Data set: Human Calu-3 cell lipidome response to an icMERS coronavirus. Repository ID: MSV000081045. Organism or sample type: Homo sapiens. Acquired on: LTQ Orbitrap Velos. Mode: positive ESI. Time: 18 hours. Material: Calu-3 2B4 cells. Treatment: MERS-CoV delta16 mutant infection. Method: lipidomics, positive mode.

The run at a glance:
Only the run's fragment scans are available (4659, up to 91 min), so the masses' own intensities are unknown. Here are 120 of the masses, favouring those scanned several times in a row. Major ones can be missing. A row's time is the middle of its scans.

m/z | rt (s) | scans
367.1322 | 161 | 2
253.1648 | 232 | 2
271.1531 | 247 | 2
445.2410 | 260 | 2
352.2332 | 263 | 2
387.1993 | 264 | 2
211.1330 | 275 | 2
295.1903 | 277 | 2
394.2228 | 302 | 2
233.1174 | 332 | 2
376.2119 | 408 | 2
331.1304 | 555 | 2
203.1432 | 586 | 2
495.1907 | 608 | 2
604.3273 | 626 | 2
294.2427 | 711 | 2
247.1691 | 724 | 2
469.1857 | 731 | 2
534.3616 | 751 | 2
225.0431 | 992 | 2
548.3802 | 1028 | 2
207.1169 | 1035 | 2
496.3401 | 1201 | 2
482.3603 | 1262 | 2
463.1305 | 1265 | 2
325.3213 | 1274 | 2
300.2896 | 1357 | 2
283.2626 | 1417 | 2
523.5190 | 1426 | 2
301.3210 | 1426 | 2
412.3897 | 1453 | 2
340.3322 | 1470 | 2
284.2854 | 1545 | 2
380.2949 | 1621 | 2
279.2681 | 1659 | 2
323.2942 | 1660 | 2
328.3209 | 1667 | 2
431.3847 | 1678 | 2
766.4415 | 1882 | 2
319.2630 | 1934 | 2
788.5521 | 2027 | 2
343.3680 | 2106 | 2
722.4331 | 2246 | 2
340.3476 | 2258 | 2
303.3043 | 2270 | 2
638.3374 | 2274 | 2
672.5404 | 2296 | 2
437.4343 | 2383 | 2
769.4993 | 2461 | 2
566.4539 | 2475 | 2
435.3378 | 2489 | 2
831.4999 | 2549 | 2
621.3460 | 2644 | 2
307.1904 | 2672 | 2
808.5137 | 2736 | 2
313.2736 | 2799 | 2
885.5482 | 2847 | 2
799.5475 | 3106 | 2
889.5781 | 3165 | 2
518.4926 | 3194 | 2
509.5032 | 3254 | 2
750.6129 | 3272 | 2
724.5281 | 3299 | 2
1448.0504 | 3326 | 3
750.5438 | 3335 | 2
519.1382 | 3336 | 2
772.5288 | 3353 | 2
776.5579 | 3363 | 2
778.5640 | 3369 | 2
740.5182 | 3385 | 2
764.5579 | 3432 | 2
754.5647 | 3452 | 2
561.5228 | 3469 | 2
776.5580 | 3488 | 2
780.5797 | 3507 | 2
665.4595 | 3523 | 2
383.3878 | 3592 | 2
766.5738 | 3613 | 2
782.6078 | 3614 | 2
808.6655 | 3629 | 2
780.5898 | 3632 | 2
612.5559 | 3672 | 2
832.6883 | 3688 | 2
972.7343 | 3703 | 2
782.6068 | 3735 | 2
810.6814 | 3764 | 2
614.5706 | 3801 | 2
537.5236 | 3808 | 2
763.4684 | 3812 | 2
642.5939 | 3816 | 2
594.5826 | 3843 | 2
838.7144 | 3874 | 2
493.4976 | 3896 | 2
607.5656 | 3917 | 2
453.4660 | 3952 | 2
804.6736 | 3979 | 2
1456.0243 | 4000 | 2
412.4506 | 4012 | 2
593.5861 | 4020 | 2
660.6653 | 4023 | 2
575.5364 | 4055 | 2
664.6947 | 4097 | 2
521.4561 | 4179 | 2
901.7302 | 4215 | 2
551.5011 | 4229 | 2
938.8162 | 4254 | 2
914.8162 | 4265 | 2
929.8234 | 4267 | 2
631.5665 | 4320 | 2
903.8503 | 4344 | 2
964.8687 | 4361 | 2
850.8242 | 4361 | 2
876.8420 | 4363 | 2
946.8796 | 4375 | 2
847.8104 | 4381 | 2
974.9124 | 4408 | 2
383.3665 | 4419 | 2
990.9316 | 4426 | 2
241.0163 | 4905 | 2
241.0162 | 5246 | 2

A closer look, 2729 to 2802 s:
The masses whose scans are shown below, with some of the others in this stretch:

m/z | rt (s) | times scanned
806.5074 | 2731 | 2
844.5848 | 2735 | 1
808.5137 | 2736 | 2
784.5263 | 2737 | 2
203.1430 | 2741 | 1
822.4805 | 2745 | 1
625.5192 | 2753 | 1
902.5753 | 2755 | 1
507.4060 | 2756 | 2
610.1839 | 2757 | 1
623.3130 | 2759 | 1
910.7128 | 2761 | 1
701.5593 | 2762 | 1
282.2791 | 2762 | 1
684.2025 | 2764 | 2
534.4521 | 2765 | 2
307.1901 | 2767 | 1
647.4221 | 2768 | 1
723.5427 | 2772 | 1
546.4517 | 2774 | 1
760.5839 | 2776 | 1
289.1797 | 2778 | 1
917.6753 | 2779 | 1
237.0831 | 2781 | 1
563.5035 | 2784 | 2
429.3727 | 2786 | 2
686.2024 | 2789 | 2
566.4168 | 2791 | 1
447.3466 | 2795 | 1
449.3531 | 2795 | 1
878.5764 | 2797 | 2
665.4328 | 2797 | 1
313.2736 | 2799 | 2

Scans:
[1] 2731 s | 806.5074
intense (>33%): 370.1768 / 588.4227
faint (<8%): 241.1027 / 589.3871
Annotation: C48H69N3NaO6+; most likely C48H69N3O6 as [M+Na]+. No structure assigned. Class: Benzene and substituted derivatives. A better scan would help confirm this.

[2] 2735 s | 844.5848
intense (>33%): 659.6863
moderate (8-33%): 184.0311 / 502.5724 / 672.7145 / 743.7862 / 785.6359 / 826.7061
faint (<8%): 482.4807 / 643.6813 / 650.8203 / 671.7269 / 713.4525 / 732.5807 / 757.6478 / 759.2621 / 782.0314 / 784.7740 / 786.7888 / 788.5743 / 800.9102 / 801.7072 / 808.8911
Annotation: Best ion formula, uncertain: C49H83NO8P+. Some main peaks are unassigned, so the spectrum may be mixed.

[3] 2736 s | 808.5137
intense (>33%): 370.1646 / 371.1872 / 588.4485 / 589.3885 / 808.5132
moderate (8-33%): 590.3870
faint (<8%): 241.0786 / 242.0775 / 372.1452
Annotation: Best ion formula, uncertain: C48H69N3NaO6+. What was isolated is the M+2 isotope of that ion.

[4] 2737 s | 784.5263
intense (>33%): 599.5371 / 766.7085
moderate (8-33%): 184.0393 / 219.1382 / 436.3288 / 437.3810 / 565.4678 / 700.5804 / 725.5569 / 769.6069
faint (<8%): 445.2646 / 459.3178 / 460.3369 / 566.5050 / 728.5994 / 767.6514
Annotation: Best ion formula, uncertain: C48H70N3O6+. This ion alone may not settle the call.

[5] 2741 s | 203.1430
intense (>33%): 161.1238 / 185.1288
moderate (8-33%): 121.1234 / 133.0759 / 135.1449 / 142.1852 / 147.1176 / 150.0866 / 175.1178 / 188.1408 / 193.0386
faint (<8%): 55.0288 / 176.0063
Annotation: Best ion formula, uncertain: C14H19O+. This spectrum alone may not be enough to confirm it. Some main peaks are unassigned, so the spectrum may be mixed.

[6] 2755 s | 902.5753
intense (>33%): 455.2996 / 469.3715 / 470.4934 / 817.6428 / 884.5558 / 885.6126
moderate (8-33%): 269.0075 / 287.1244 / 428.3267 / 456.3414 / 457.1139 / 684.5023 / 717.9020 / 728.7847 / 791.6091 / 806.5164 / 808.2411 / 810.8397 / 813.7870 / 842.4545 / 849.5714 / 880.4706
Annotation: Best ion formula, uncertain: C47H85NO13P+. A better scan would help confirm this.

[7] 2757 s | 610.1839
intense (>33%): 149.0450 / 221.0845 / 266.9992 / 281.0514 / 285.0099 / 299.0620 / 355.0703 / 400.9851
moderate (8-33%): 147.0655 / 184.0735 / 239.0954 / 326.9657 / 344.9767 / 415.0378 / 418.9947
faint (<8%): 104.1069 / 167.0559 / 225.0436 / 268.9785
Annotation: Low-mass fragments fit 147.0655 C6H11O4+, 104.1069 C5H14NO+.

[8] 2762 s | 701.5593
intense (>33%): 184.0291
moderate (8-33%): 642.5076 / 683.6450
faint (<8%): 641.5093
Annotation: Likely the lipid SM 34:2;O2 (C39H77N2O6P, [M+H]+). A better scan would help confirm this.
Peak assignments: 184.0291: C8H9O3P+•

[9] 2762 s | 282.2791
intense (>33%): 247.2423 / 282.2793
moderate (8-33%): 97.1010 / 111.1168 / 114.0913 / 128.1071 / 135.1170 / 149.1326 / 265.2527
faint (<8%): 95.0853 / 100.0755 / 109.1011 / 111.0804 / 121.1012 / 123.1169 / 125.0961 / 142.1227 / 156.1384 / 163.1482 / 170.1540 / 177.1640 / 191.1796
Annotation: A weak lead: FA 18:1 amide, C18H35NO, [M+H]+.
Peak assignments: 95.0853: C7H11+; 97.1010: C7H13+; 100.0755: C5H10NO+; 109.1011: C8H13+; 111.0804: C7H11O+; 111.1168: C8H15+; 114.0913: C6H12NO+; 121.1012: C9H13+; 123.1169: C9H15+; 125.0961: C8H13O+; 128.1071: C7H14NO+; 135.1170: C10H15+; 142.1227: C8H16NO+; 149.1326: C11H17+; 156.1384: C9H18NO+; 170.1540: C10H20NO+; 247.2423: C18H31+; 265.2527: C18H33O+; 282.2793: precursor

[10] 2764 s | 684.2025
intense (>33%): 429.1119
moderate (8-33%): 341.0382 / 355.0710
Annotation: Reads as siloxane background ion. A better scan would help confirm this.

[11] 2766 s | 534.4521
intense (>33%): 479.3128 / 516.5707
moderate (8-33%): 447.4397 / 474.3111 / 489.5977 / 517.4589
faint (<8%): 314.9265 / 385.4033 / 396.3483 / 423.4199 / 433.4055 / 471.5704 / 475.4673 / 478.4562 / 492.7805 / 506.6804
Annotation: Ion formula C33H60NO4+; adduct and structure open. A better scan would help confirm this. Some main peaks are unassigned, so the spectrum may be mixed.

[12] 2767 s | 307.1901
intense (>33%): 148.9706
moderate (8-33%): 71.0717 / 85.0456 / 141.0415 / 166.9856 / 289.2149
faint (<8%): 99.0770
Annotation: Best ion formula, uncertain: C18H27O4+. A better scan would help confirm this. Some main peaks are unassigned, so the spectrum may be mixed.

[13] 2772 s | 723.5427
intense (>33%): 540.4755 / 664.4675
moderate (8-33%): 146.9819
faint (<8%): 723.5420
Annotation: A weak lead: SM 34:2;O2, C39H77N2O6P, [M+Na]+.
Peak assignments: 146.9819: C2H5NaO4P+; 664.4675: C36H68NNaO6P+; 723.5420: precursor

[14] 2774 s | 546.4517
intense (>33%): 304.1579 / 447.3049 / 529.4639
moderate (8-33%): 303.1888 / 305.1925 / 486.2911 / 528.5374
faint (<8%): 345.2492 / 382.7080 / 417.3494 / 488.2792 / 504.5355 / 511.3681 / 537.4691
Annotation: Best ion formula, uncertain: C34H60NO4+. A better scan would help confirm this. Some main peaks are unassigned, so the spectrum may be mixed.

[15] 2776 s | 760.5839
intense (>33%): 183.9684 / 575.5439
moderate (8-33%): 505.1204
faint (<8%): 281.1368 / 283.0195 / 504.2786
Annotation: A weak lead: PC 34:1, C42H82NO8P, [M+H]+. A better scan would help confirm this.
Peak assignments: 575.5439: C41H69N+•

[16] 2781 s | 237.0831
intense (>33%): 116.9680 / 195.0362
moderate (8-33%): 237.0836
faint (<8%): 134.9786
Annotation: Reads as inorganic or metal-containing ion.

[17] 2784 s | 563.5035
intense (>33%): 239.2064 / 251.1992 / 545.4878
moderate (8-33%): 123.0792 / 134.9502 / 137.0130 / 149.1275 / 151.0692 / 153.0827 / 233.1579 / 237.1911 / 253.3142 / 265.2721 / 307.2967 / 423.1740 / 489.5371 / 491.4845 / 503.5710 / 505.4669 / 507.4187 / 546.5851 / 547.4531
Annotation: Ion formula C36H67O4+; adduct and structure open. A better scan would help confirm this.

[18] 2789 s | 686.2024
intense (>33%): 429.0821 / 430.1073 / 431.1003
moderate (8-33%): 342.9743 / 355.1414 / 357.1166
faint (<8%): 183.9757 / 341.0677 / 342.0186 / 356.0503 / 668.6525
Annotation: Reads as siloxane background ion. A better scan would help confirm this.

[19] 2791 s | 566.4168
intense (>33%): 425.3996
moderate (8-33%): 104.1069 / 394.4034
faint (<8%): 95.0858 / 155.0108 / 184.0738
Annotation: Ion formula C29H61NO7P+; adduct and structure open. Class: Glycerophospholipids.
Peak assignments: 95.0858: C7H11+; 104.1069: C5H14NO+; 155.0108: C3H8O5P+; 184.0738: C5H15NO4P+; 394.4034: C26H52NO+; 425.3996: C27H53O3+

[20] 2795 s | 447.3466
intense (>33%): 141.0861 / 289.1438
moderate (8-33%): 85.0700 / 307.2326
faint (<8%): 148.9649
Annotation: Best ion formula, uncertain: C28H47O4+. Some main peaks are unassigned, so the spectrum may be mixed.

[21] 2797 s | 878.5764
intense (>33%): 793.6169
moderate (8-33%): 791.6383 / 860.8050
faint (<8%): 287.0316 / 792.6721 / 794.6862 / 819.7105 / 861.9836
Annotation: Best ion formula, uncertain: C45H85NO13P+. This ion alone may not settle the call. Some main peaks are unassigned, so the spectrum may be mixed.

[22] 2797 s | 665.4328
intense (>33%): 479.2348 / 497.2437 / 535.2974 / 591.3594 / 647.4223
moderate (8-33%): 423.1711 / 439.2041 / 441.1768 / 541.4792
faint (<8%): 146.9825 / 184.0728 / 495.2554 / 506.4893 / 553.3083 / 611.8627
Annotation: Ranked ion formulas (unconfirmed): C31H61N4O11+, score 0.31. Neutral losses: H2O to 647.4223.

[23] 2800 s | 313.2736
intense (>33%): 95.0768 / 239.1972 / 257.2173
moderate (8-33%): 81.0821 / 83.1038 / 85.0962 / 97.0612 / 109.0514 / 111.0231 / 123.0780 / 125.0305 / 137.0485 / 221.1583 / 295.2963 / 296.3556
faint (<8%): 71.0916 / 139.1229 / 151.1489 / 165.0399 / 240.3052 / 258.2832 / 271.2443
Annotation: Best ion formula, uncertain: C19H37O3+. A better scan would help confirm this. Some main peaks are unassigned, so the spectrum may be mixed.

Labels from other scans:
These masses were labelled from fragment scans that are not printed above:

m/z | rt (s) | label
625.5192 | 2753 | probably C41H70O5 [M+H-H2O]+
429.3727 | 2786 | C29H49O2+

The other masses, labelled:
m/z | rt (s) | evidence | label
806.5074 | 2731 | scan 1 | probably C48H69N3O6 [M+Na]+
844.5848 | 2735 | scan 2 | tentatively C49H83NO8P+ (the spectrum may be mixed)
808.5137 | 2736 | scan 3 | perhaps an isotope peak of C48H69N3NaO6+
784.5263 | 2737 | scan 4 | tentatively C48H70N3O6+
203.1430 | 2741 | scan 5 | tentatively C14H19O+ (the spectrum may be mixed)
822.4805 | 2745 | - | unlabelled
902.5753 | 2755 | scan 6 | tentatively C47H85NO13P+
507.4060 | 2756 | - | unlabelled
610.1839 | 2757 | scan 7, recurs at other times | unlabelled (perhaps background, or a peak's tail)
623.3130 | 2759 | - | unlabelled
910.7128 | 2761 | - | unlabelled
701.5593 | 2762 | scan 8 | likely SM 34:2;O2, C39H77N2O6P [M+H]+
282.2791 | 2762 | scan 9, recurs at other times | tentatively FA 18:1 amide, C18H35NO [M+H]+, usually a lab contaminant (perhaps background, or a peak's tail)
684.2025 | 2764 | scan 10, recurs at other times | probably a siloxane background ion (perhaps background, or a peak's tail)
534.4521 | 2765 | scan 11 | probably C33H60NO4+ (the spectrum may be mixed)
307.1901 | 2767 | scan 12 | tentatively C18H27O4+ (the spectrum may be mixed)
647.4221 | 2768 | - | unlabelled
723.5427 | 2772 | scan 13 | tentatively SM 34:2;O2, C39H77N2O6P [M+Na]+
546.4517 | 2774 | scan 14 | tentatively C34H60NO4+ (the spectrum may be mixed)
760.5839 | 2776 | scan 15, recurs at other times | tentatively PC 34:1, C42H82NO8P [M+H]+ (perhaps background, or a peak's tail)
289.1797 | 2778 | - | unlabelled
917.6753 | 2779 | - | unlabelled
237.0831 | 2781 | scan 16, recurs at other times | probably an inorganic or metal-containing ion (perhaps background, or a peak's tail)
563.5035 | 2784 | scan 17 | probably C36H67O4+
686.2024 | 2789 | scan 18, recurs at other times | probably a siloxane background ion (perhaps background, or a peak's tail)
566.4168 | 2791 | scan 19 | C29H61NO7P+
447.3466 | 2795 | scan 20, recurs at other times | tentatively C28H47O4+ (the spectrum may be mixed) (perhaps background, or a peak's tail)
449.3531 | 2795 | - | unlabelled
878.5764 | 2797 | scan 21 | tentatively C45H85NO13P+ (the spectrum may be mixed)
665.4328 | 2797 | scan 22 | unlabelled
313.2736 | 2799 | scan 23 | tentatively C19H37O3+ (the spectrum may be mixed)